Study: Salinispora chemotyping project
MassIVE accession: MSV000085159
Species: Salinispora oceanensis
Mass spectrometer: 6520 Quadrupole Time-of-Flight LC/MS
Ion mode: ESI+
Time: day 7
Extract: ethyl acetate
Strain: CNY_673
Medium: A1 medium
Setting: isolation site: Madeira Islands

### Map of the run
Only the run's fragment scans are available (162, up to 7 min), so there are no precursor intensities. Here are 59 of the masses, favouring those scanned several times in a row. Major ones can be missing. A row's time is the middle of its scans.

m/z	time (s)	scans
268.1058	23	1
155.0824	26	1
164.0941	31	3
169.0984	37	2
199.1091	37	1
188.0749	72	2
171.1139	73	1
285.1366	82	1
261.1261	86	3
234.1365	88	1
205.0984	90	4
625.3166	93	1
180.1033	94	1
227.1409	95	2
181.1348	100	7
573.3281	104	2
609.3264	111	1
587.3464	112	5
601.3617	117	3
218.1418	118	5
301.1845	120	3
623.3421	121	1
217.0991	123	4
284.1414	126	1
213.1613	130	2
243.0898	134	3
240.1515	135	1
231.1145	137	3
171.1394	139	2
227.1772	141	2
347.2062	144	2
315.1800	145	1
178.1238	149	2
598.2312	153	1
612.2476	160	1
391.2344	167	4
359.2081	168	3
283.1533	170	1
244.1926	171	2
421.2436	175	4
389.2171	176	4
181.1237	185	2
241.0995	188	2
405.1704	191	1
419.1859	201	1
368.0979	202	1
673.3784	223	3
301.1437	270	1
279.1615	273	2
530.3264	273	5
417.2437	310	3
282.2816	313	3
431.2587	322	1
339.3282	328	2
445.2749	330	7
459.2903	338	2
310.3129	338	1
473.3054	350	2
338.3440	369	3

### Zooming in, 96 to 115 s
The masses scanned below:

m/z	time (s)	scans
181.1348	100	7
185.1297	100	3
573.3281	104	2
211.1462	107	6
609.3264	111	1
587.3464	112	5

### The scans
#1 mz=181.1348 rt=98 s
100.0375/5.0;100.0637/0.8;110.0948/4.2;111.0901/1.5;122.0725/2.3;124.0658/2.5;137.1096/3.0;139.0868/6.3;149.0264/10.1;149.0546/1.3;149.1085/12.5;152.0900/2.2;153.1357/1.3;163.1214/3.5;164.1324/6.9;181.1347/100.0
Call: Likely formula C10H16N2O ([M+H]+, ion C10H17N2O+).

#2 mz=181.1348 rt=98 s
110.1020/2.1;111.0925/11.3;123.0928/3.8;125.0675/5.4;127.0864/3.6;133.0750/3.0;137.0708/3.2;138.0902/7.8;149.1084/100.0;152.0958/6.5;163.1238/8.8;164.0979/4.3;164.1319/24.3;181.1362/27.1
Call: Composition C10H17N2O+; not identified further. This scan alone may not settle the call.

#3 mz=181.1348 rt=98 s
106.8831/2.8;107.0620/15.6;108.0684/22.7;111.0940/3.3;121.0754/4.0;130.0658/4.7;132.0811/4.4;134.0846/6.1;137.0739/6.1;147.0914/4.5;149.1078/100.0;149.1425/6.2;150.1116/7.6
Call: Likely formula C10H16N2O ([M+H]+, ion C10H17N2O+). Estimated probability 0.82.
Peak formulas, by exact mass: 108.0684 C6H8N2+•; 121.0754 C7H9N2+ (C3H8O lost); 132.0811 C9H10N+; 147.0914 C9H11N2+; 149.1078 C9H13N2+ (CH4O lost)

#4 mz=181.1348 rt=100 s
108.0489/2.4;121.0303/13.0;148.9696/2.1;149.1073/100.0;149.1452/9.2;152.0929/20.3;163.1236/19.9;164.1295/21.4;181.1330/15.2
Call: Likely formula C10H16N2O ([M+H]+, ion C10H17N2O+). Estimated probability 0.92.
Peak formulas, by exact mass: 149.1073 C9H13N2+ (CH4O lost); 152.0929 C8H12N2O+•; 163.1236 C10H15N2+ (H2O lost); 164.1295 C10H16N2+•; 181.1330 C10H17N2O+ (precursor)

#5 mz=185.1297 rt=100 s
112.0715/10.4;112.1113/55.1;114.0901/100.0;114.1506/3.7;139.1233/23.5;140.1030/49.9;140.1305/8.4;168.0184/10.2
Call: Composition C9H17N2O2+; not identified further. Estimated probability 0.99.
Ranked candidates for C9H16N2O2 [M+H]+: 3-methyl-6-(2-methylpropyl)piperazine-2,5-dione, CC(C)CC1NC(=O)C(C)NC1=O (0.10); 3-[(2S)-Butan-2-yl]-6-methylpiperazine-2,5-dione, CCC(C)C1NC(=O)C(C)NC1=O (0.08); other (0.82)
Peak formulas, by exact mass: 112.1113 C7H14N+ (C2H3NO2 lost); 114.0901 C6H12NO+ (C3H5NO lost); 139.1233 C8H15N2+ (CH2O2 lost)

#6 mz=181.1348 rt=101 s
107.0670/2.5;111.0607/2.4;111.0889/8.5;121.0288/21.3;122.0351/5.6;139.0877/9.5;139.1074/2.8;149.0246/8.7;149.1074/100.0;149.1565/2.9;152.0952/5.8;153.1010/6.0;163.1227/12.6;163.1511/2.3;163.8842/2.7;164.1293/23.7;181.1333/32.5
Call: Likely formula C10H16N2O ([M+H]+, ion C10H17N2O+). This scan alone may not settle the call. Estimated probability 0.82.
Peak formulas, by exact mass: 149.1074 C9H13N2+ (CH4O lost); 153.1010 C8H13N2O+ (C2H4 lost); 163.1227 C10H15N2+ (H2O lost); 164.1293 C10H16N2+•; 181.1333 C10H17N2O+ (precursor)

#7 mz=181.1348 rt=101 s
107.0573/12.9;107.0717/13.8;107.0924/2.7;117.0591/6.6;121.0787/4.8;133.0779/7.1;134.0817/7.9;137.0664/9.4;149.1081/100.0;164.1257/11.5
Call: Likely formula C10H16N2O ([M+H]+, ion C10H17N2O+). This scan alone may not settle the call. Estimated probability 0.81.
Peak formulas, by exact mass: 107.0717 C7H9N+•; 149.1081 C9H13N2+ (CH4O lost)

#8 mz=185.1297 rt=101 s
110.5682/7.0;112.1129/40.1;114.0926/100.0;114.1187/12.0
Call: Composition C9H17N2O2+; not identified further. This scan alone may not settle the call.

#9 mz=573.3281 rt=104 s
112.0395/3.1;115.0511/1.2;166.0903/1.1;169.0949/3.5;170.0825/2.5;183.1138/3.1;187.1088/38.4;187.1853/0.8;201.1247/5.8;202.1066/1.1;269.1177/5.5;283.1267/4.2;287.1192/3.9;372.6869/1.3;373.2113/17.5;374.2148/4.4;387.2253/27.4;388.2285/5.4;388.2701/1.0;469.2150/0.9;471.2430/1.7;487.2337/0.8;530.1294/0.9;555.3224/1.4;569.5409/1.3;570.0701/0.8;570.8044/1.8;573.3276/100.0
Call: [M+H]+ of C25H44N6O9. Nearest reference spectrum 1,11,21-trihydroxy-1,6,11,16,21,26-hexazacyclohentriacontane-2,5,12,15,22,25-hexone, O=C1CCC(=O)N(O)CCCCCNC(=O)CCC(=O)N(O)CCCCNC(=O)CCC(=O)N(O)CCCCN1; the fit is partial, so an isomer is as likely.
Peak formulas, by exact mass: 183.1138 C9H15N2O2+; 187.1088 C8H15N2O3+; 201.1247 C12H15N3+•; 269.1177 C17H17O3+; 373.2113 C18H31NO7+•; 573.3276 C25H45N6O9+ (precursor)

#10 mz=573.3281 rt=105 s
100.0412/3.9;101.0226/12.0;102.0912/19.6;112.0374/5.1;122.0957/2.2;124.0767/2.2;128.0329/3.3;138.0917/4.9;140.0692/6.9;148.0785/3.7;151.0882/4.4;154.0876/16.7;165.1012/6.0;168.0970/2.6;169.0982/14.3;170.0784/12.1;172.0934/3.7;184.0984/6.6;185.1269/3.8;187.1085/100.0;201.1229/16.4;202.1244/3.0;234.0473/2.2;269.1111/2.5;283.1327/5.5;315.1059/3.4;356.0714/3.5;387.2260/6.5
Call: C25H44N6O9, [M+H]+: 1,11,21-trihydroxy-1,6,11,16,21,26-hexazacyclohentriacontane-2,5,12,15,22,25-hexone or an isomer (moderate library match). O=C1CCC(=O)N(O)CCCCCNC(=O)CCC(=O)N(O)CCCCNC(=O)CCC(=O)N(O)CCCCN1.
Peak formulas, by exact mass: 101.0226 C4H5O3+; 102.0912 C5H12NO+; 138.0917 C8H12NO+; 165.1012 C9H13N2O+; 168.0970 C4H14N3O4+; 170.0784 C6H10N4O2+•; 187.1085 C8H15N2O3+; 201.1229 C9H17N2O3+; 283.1327 C18H19O3+

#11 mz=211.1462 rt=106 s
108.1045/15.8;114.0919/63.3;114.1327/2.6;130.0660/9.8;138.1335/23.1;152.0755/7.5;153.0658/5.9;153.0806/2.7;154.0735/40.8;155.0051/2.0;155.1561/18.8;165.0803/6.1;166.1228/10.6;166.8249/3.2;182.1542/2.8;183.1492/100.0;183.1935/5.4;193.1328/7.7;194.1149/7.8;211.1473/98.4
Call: Losses from the precursor: CO to 183.1492, CH3NO to 166.1228. Tentative formulas, best first: C11H19N2O2+ 0.68. If C11H19N2O2+: assigned ions: 193.1328 C11H17N2O+, 183.1492 C10H19N2O+, 166.1228 C10H16NO+, 153.0658 C7H9N2O2+, 130.0660 C9H8N+, 114.0919 C6H12NO+.

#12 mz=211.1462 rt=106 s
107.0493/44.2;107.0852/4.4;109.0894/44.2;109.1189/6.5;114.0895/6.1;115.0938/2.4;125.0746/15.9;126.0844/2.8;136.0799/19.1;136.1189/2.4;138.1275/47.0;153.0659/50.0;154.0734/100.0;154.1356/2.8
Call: Tentatively Cyclo(proline-leucine), CC(C)CC1NC(=O)C2CCCN2C1=O or a related isomer (C11H18N2O2, [M+H]+). This scan alone may not settle the call. Estimated probability 0.59.
Peak formulas, by exact mass: 107.0493 C7H7O+; 107.0852 C8H11+; 138.1275 C9H16N+ (C2H3NO2 lost); 153.0659 C7H9N2O2+ (C4H10 lost); 154.0734 C7H10N2O2+•

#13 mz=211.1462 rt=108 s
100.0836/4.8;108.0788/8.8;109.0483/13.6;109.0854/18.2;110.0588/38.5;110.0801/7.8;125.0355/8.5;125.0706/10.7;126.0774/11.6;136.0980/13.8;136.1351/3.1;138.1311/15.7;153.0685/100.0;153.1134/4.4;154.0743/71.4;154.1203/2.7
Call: Composition C11H19N2O2+; not identified further. This scan alone may not settle the call. Much of the strong signal is not assigned to this ion.

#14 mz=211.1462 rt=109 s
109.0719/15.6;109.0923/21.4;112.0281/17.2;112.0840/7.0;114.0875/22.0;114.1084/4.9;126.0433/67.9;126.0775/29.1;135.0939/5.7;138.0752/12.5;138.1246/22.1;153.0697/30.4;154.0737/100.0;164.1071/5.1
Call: Tentatively Cyclo(proline-leucine), CC(C)CC1NC(=O)C2CCCN2C1=O or a related isomer (C11H18N2O2, [M+H]+). Estimated probability 0.67.
Peak formulas, by exact mass: 126.0433 C5H6N2O2+•; 154.0737 C7H10N2O2+•; 164.1071 C10H14NO+ (CH5NO lost)

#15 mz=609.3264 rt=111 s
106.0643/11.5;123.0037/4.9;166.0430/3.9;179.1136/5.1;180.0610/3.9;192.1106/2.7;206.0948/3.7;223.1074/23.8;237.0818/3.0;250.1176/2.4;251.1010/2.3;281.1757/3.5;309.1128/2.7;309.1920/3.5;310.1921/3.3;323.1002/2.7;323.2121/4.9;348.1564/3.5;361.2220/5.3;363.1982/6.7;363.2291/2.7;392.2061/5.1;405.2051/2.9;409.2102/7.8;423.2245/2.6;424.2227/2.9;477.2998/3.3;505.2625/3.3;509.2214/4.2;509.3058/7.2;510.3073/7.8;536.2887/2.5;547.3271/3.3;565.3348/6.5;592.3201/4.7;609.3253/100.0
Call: desmethylenylnocardamine, O=C1CCC(=O)N(O)CCCCCNC(=O)CCC(=O)N(O)CCCCNC(=O)CCC(=O)N(O)CCCCCN1; C26H46N6O9, [M+Na]+. No standard was run. Estimated probability 0.97.
Ranked candidates for C26H46N6O9 [M+Na]+: desmethylenylnocardamine, O=C1CCC(=O)N(O)CCCCCNC(=O)CCC(=O)N(O)CCCCNC(=O)CCC(=O)N(O)CCCCCN1 (0.97); other (0.03)
Peak formulas, by exact mass: 106.0643 C7H8N+; 179.1136 C5H15N4O3+; 180.0610 C4H10N3O5+; 192.1106 C8H15N3NaO+; 323.2121 C21H27N2O+; 509.2214 C21H34N4NaO9+; 510.3073 C25H42N4O7+•; 536.2887 C23H41N6NaO7+•; 565.3348 C25H46N6NaO7+ (CO2 lost); 592.3201 C26H45N6NaO8+•; 609.3253 C26H46N6NaO9+ (precursor)

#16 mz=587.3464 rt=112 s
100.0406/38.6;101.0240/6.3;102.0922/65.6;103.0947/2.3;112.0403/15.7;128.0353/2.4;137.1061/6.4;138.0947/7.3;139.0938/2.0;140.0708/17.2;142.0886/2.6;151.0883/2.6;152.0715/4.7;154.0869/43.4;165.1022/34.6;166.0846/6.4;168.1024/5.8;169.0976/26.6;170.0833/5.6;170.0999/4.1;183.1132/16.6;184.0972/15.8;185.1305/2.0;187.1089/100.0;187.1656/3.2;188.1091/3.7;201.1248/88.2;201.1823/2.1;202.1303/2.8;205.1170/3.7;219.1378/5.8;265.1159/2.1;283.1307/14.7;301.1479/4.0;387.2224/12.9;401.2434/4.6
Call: Elutes with scan 15, and together they fit one molecule, C26H46N6O9, as [M+Na]+ there and [M+H]+ here. Likely desmethylenylnocardamine, O=C1CCC(=O)N(O)CCCCCNC(=O)CCC(=O)N(O)CCCCNC(=O)CCC(=O)N(O)CCCCCN1 (C26H46N6O9, [M+H]+). Estimated probability 0.86. Likely class: Macrolactams.
Ranked candidates for C26H46N6O9 [M+H]+: desmethylenylnocardamine, O=C1CCC(=O)N(O)CCCCCNC(=O)CCC(=O)N(O)CCCCNC(=O)CCC(=O)N(O)CCCCCN1 (0.86); other (0.14)
Peak formulas, by exact mass: 101.0240 C4H5O3+; 102.0922 C5H12NO+; 112.0403 C5H6NO2+; 137.1061 C8H13N2+; 140.0708 C7H10NO2+; 152.0715 C8H10NO2+; 154.0869 C8H12NO2+; 165.1022 C9H13N2O+; 168.1024 C9H14NO2+; 169.0976 C8H13N2O2+; 183.1132 C9H15N2O2+; 184.0972 C9H14NO3+; 187.1089 C11H13N3+•; 201.1248 C12H15N3+•; 219.1378 C14H19O2+; 387.2224 C17H31N4O6+; 401.2434 C23H33N2O4+

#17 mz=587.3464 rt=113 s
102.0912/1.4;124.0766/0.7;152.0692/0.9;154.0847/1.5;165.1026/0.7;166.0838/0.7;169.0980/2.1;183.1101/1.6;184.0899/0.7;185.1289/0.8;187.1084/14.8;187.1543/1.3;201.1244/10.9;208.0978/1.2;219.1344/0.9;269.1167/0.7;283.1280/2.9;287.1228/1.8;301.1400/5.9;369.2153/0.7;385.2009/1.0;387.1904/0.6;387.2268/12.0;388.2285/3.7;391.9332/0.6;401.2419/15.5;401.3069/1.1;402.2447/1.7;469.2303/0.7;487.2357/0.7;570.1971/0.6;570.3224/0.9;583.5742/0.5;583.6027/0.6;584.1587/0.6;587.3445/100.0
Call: Elutes with scan 15, and the two masses fit one molecule, C26H46N6O9, as [M+Na]+ there and [M+H]+ here. Going by this scan only: Tentative formulas, best first: C31H47N4O7+ 0.21.

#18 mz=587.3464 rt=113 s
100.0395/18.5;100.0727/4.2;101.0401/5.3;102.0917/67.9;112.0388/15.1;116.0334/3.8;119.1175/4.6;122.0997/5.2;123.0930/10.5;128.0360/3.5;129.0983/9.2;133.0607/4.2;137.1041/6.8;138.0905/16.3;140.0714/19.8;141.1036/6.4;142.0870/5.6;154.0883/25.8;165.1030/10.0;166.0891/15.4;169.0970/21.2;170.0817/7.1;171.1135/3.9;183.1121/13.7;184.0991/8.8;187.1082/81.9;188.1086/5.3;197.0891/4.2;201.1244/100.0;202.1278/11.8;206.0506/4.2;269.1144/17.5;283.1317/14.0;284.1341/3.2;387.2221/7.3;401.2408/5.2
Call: Comes out with scan 15, and together they fit one molecule, C26H46N6O9, as [M+Na]+ there and [M+H]+ here. Likely desmethylenylnocardamine, O=C1CCC(=O)N(O)CCCCCNC(=O)CCC(=O)N(O)CCCCNC(=O)CCC(=O)N(O)CCCCCN1 (C26H46N6O9, [M+H]+). Estimated probability 0.85.
Ranked candidates for C26H46N6O9 [M+H]+: desmethylenylnocardamine, O=C1CCC(=O)N(O)CCCCCNC(=O)CCC(=O)N(O)CCCCNC(=O)CCC(=O)N(O)CCCCCN1 (0.85); other (0.15)
Peak formulas, by exact mass: 100.0395 C4H6NO2+; 102.0917 C5H12NO+; 112.0388 C5H6NO2+; 119.1175 C5H15N2O+; 133.0607 C4H9N2O3+; 138.0905 C8H12NO+; 140.0714 C7H10NO2+; 142.0870 C7H12NO2+; 165.1030 C9H13N2O+; 169.0970 C8H13N2O2+; 170.0817 C8H12NO3+; 183.1121 C9H15N2O2+; 187.1082 C8H15N2O3+; 201.1244 C9H17N2O3+; 387.2221 C17H31N4O6+

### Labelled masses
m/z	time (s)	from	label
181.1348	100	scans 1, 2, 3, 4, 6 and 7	probably C10H16N2O [M+H]+
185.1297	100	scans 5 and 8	C9H17N2O2+
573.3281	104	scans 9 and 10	tentatively 1,11,21-trihydroxy-1,6,11,16,21,26-hexazacyclohentriacontane-2,5,12,15,22,25-hexone or an isomer, C25H44N6O9 [M+H]+
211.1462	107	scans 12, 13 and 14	tentatively Cyclo(proline-leucine) or an isomer, C11H18N2O2 [M+H]+
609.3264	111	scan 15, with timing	probably [M+Na]+ of the molecule that gives 587.3464 (likely desmethylenylnocardamine)
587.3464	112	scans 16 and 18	likely desmethylenylnocardamine, C26H46N6O9 [M+H]+

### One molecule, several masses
- At 112 s, 2 masses probably come from one molecule, likely desmethylenylnocardamine (C26H46N6O9): 587.3464 [M+H]+ and 609.3264 [M+Na]+.